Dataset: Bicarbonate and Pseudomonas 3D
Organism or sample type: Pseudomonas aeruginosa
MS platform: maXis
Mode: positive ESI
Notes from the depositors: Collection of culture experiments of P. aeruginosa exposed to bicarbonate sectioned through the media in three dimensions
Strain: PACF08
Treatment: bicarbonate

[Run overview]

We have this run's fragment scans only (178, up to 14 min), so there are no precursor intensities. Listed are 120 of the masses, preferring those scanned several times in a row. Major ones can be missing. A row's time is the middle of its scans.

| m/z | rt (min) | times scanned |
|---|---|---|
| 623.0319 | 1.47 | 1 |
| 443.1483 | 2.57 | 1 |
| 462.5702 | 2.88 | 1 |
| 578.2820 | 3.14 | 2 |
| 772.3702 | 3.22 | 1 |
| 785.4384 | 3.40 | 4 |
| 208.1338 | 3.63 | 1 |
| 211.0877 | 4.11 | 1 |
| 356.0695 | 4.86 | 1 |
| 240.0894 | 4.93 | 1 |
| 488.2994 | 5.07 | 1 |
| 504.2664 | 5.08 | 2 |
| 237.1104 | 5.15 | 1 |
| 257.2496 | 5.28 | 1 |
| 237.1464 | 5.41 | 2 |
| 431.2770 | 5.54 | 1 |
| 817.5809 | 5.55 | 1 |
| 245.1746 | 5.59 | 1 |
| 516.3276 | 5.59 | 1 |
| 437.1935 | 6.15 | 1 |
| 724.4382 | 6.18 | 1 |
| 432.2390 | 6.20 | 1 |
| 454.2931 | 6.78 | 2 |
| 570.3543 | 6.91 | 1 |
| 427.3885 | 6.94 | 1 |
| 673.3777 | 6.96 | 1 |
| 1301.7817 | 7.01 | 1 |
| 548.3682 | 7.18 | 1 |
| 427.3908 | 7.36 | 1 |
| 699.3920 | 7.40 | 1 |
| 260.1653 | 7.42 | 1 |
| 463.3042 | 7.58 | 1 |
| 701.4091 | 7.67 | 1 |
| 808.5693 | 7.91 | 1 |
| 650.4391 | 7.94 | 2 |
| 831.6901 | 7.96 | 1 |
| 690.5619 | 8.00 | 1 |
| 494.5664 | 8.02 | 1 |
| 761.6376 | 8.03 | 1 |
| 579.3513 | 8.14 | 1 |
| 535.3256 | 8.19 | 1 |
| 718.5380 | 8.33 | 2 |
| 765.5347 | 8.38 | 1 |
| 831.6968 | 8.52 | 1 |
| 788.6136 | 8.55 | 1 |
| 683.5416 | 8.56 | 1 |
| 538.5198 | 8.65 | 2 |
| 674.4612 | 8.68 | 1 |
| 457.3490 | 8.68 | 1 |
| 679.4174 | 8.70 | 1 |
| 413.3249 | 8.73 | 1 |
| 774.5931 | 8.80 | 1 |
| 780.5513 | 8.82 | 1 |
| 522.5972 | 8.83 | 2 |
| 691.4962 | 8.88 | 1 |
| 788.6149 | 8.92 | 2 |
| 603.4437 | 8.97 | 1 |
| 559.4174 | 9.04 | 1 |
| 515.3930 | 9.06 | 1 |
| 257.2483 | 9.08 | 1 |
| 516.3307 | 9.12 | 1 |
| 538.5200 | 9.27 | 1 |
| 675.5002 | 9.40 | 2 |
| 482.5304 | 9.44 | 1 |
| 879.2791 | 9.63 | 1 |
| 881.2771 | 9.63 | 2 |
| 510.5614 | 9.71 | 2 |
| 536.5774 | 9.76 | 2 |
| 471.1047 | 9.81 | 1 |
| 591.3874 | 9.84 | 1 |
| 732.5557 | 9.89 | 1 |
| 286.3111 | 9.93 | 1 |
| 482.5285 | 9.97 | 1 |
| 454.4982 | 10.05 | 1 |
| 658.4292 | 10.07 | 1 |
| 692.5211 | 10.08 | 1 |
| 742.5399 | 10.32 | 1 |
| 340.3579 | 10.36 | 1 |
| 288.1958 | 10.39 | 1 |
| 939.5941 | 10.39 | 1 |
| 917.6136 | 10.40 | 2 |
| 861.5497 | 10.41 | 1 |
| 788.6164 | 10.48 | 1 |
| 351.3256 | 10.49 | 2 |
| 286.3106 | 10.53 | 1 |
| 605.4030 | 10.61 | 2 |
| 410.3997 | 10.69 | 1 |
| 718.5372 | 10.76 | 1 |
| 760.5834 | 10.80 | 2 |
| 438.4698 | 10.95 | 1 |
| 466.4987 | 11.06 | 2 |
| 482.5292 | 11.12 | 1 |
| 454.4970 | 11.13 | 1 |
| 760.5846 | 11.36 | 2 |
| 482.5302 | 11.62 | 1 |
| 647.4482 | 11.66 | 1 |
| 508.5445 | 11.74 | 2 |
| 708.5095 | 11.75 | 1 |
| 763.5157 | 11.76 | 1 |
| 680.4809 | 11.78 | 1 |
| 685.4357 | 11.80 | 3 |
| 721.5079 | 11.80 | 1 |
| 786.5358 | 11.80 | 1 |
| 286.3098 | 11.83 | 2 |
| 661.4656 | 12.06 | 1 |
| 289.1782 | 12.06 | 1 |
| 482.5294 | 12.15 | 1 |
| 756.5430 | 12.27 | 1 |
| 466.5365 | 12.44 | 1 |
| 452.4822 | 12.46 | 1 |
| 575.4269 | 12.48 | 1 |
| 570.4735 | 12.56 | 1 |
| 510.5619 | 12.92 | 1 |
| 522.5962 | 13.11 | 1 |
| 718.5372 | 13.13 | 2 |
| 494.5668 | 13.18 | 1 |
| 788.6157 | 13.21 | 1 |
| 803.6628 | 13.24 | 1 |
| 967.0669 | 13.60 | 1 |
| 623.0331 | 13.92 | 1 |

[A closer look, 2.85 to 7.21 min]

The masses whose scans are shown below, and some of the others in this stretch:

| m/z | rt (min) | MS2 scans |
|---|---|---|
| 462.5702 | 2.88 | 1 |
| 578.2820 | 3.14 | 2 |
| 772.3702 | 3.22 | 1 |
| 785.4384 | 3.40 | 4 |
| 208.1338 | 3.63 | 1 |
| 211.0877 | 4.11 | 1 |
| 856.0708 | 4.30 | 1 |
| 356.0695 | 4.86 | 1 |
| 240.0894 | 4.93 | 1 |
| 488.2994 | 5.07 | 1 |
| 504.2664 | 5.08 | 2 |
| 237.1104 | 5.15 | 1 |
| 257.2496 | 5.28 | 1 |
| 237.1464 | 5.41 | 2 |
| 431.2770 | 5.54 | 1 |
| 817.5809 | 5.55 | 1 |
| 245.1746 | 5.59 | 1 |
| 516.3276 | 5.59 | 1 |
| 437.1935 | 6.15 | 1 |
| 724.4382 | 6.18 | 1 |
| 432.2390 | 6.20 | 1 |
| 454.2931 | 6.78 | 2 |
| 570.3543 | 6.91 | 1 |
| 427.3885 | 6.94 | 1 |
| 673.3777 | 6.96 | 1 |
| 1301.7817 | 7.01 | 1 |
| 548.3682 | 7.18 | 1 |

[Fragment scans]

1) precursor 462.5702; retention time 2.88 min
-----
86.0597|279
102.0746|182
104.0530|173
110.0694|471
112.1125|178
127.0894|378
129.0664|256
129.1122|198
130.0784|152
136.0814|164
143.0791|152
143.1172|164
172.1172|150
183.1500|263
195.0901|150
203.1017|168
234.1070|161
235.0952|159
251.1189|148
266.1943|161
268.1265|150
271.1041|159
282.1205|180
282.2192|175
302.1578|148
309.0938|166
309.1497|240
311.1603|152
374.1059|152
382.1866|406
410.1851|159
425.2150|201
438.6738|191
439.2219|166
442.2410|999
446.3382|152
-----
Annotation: Low-mass fragments fit 129.1122 C5H13N4+, 112.1125 C7H14N+, 86.0597 C4H8NO+.

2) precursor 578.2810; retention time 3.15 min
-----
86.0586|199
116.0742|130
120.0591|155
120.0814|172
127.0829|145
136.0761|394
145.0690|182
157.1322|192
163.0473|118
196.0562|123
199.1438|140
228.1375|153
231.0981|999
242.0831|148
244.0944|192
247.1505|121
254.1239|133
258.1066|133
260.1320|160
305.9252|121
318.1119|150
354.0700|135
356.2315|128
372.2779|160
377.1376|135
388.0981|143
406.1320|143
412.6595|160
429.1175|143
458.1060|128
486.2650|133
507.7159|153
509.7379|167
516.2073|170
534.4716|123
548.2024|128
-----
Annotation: Low-mass fragments fit 136.0761 C8H10NO+, 120.0814 C8H10N+. Often a marker: 136.0761 (tyrosine immonium), 120.0814 (phenylalanine immonium); isomers are possible.

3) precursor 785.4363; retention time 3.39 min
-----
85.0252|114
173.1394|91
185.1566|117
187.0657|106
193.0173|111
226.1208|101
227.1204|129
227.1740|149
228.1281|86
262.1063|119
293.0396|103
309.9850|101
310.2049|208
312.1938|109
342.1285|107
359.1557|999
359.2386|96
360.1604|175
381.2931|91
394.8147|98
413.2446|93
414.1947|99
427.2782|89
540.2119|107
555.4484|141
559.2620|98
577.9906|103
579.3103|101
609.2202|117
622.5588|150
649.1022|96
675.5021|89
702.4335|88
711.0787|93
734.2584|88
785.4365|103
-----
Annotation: Ion C35H61N8O12+, likely [M+H]+ of C35H60N8O12; structure open. A better scan would help confirm this. (p = 0.90).
Peak assignments: 173.1394 = C7H17N4O+; 540.2119 = C17H32N8O12+•; 559.2620 = C24H39N4O11+; 702.4335 = C32H60N7O10+; 785.4365 = precursor

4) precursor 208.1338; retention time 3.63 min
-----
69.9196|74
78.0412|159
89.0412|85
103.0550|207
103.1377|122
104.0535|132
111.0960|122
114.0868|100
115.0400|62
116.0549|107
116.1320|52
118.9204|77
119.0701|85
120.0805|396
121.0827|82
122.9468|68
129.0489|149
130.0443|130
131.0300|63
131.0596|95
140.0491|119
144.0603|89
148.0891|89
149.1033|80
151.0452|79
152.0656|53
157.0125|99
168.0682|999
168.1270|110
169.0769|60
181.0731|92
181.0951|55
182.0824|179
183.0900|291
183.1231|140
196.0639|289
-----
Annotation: Tentative composition C12H18NO2+. Much of the strong signal is not assigned to this ion.

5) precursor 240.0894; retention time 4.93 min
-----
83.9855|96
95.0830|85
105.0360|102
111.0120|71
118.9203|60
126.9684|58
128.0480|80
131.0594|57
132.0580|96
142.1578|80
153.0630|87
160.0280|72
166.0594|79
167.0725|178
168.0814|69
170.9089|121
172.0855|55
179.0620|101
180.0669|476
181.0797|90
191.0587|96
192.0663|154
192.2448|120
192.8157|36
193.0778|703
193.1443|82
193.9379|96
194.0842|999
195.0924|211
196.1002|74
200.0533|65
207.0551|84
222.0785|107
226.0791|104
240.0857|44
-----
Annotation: Precursor loses H2O to 222.0785, CH2O2 to 194.0842, C2H4O2 to 180.0669.

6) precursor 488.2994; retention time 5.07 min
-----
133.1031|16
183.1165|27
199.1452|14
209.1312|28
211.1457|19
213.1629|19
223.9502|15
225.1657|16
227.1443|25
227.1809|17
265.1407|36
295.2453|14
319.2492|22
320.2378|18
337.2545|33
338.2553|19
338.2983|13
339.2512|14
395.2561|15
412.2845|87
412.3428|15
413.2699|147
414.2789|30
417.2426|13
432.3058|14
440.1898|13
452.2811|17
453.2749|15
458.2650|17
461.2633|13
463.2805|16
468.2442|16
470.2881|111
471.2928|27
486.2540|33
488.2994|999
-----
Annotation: Tentative composition C26H43NNaO6+. (p = 0.90). Class: Steroids and steroid derivatives.
Peak assignments: 183.1165 = C14H15+; 213.1629 = C16H21+; 227.1443 = C16H19O+; 265.1407 = C13H22NaO4+; 319.2492 = C17H35O5+; 320.2378 = C23H30N+; 337.2545 = C24H33O+; 338.2553 = C16H36NO6+; 413.2699 = C26H37O4+; 432.3058 = C24H43NNaO4+; 458.2650 = C25H39NaO6+•; 470.2881 = C26H41NNaO5+; 488.2994 = precursor

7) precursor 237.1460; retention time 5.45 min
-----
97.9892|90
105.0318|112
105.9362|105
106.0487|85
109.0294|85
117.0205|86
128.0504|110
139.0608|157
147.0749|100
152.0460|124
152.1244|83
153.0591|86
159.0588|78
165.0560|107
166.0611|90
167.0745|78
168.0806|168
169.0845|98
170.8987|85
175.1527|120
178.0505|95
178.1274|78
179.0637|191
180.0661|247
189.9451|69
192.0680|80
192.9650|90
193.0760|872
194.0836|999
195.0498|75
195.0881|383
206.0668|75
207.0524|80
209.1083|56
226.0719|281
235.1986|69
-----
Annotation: Unknown.

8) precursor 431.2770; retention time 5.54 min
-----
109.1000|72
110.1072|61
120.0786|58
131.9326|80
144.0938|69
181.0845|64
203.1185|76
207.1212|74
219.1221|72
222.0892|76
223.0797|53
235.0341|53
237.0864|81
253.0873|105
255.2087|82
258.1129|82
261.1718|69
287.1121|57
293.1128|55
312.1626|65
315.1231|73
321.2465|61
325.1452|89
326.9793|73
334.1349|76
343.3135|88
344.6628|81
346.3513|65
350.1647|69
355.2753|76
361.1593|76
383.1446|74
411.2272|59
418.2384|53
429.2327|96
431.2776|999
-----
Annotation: Tentative composition C24H40NaO5+. Another ion of the same compound would help confirm this.

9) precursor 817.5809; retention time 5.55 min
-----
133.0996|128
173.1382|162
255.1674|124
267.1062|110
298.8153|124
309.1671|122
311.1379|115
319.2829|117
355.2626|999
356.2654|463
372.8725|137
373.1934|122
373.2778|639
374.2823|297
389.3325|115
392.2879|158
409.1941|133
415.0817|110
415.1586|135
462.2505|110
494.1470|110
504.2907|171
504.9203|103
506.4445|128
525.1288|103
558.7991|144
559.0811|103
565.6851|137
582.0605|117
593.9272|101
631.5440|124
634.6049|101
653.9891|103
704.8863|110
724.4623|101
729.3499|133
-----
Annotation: Tentative composition C48H81O10+. Much of the strong signal is not assigned to this ion.

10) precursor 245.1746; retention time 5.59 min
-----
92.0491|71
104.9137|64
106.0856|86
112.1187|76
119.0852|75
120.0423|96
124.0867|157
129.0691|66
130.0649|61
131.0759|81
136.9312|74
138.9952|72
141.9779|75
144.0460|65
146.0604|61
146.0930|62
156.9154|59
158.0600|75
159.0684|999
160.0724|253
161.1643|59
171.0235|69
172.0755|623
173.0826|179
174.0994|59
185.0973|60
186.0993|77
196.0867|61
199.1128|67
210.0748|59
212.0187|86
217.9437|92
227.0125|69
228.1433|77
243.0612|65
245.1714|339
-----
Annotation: Low-mass fragments fit 130.0649 C9H8N+, 92.0491 C6H6N+.

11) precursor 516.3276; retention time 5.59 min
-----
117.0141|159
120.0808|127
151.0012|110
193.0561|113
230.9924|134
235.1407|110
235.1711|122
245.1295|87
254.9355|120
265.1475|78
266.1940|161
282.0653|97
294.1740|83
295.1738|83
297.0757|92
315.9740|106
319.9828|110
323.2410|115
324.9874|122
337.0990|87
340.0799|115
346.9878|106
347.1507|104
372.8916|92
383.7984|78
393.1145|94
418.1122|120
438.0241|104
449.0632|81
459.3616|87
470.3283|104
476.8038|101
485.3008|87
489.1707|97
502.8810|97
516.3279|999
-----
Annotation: Tentative composition C28H47NNaO6+. Another ion of the same compound would help confirm this.

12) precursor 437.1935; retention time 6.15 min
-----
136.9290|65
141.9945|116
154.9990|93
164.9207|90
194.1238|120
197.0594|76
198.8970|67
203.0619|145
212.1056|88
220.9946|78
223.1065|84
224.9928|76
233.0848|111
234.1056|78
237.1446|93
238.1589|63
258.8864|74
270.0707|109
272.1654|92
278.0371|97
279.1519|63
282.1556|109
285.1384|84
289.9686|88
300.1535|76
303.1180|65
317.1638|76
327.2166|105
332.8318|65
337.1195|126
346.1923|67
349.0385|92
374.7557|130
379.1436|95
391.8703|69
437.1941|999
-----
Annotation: Tentative composition C24H30NaO6+. A better scan would help confirm this.

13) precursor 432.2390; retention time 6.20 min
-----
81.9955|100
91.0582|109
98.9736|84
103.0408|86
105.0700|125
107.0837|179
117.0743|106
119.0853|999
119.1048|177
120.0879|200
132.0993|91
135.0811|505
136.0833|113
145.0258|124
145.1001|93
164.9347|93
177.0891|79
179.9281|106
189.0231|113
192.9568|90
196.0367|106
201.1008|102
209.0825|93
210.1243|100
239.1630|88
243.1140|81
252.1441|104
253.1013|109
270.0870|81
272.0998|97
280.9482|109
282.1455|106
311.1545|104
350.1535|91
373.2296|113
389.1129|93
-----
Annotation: Tentative composition C24H34NO6+. (p = 0.84).
Peak assignments: 105.0700 = C8H9+; 119.0853 = C9H11+; 135.0811 = C9H11O+; 145.1001 = C11H13+; 196.0367 = C9H8O5+•; 210.1243 = C12H18O3+•; 239.1630 = C14H23O3+; 252.1441 = C10H22NO6+; 282.1455 = C15H22O5+•

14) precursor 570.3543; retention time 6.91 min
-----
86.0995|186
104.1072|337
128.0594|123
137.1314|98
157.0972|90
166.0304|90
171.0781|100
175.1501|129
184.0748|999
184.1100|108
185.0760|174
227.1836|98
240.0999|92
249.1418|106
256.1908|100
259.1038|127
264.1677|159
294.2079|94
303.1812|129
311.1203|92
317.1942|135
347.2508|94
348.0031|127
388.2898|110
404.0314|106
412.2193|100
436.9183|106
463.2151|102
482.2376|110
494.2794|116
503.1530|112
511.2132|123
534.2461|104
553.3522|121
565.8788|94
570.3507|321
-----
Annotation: Fragments are those of a lysophosphatidylcholine. Mass fits LPC 22:5, C30H52NO7P, as [M+H]+. Double-bond position and branching are not determined.
Peak assignments: 104.1072 = C5H14NO+; 137.1314 = C10H17+; 171.0781 = C5H16O4P+; 184.0748 = C12H10NO+; 184.1100 = C6H19NO3P+; 256.1908 = C14H26NO3+; 294.2079 = C17H28NO3+; 494.2794 = C27H43O6P+•; 553.3522 = C30H52NO6P+•; 570.3507 = precursor

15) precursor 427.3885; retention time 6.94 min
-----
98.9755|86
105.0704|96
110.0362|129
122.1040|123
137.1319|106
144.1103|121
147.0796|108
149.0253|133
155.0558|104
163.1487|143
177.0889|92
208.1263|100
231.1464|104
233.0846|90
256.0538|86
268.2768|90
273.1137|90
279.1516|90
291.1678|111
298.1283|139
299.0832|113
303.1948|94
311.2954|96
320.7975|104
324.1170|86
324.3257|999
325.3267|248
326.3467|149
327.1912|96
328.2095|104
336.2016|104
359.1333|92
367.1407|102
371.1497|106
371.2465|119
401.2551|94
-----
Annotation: Tentative composition C25H51N2O3+. A better scan would help confirm this. Much of the strong signal is not assigned to this ion.

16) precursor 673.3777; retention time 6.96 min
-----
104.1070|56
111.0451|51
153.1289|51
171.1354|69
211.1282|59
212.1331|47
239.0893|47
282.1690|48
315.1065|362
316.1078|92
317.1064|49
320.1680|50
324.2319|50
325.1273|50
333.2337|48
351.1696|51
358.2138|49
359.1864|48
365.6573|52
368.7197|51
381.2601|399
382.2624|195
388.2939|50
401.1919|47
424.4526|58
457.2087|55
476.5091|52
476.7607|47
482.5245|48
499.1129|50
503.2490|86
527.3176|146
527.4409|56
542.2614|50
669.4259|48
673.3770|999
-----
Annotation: Ion C32H58NaO13+, likely [M+Na]+ of C32H58O13; structure open.

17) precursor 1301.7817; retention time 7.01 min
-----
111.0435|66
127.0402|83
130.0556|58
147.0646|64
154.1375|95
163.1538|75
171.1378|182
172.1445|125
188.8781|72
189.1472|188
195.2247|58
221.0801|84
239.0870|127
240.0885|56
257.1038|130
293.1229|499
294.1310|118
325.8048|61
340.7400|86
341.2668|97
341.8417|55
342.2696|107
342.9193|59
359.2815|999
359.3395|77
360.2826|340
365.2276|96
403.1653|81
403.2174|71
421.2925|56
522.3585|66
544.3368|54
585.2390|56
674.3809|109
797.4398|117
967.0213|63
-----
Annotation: Ion C64H117O26+, likely [M+H]+ of C64H116O26; structure open. A better scan would help confirm this. (p = 0.75).
Peak assignments: 111.0435 = C6H7O2+; 147.0646 = C6H11O4+; 171.1378 = C10H19O2+; 189.1472 = C10H21O3+; 221.0801 = C12H13O4+; 239.0870 = C19H11+; 293.1229 = C12H21O8+; 341.2668 = C20H37O4+; 365.2276 = C28H29+; 403.2174 = C16H35O11+; 421.2925 = C25H41O5+; 797.4398 = C34H69O20+

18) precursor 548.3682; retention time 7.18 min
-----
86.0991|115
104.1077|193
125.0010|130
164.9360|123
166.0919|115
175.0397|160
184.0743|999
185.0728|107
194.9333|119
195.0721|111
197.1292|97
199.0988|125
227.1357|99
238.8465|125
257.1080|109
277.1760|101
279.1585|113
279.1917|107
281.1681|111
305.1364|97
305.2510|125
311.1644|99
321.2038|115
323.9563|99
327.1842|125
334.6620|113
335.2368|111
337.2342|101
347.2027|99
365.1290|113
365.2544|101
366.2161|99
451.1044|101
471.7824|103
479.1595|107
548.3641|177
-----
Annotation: Lipid: LPC 20:2 (C28H54NO7P, [M+H]+). Double-bond position and branching are not determined.
Peak assignments: 104.1077 = C5H14NO+; 175.0397 = C10H7O3+; 197.1292 = C8H22O3P+; 199.0988 = C13H13NO+•; 279.1585 = C16H23O4+; 337.2342 = C20H33O4+; 548.3641 = precursor

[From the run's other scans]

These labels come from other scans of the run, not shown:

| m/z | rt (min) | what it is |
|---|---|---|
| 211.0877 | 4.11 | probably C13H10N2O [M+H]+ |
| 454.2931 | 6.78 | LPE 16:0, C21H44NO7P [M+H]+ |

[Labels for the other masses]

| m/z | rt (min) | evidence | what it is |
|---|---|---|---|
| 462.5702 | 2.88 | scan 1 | no label |
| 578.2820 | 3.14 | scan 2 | no label |
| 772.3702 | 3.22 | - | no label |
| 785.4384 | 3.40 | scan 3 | probably C35H60N8O12 [M+H]+ |
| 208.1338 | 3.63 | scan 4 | tentatively C12H18NO2+ (the spectrum may be mixed) |
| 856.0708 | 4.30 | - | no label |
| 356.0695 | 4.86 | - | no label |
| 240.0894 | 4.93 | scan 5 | no label |
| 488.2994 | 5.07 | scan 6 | tentatively C26H43NNaO6+ |
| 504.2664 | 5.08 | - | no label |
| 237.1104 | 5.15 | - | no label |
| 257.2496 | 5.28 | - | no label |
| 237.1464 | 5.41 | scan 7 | no label |
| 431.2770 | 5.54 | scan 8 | tentatively C24H40NaO5+ |
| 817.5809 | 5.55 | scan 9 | tentatively C48H81O10+ (the spectrum may be mixed) |
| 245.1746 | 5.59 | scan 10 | no label |
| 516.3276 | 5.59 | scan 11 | tentatively C28H47NNaO6+ |
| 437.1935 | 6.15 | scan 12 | tentatively C24H30NaO6+ |
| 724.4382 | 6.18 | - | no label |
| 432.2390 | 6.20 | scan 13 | tentatively C24H34NO6+ |
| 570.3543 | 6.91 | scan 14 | LPC 22:5, C30H52NO7P [M+H]+ |
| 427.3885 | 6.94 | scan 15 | tentatively C25H51N2O3+ (the spectrum may be mixed) |
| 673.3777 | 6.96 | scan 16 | probably C32H58O13 [M+Na]+ |
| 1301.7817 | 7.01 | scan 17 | probably C64H116O26 [M+H]+ |
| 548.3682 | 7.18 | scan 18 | LPC 20:2, C28H54NO7P [M+H]+ |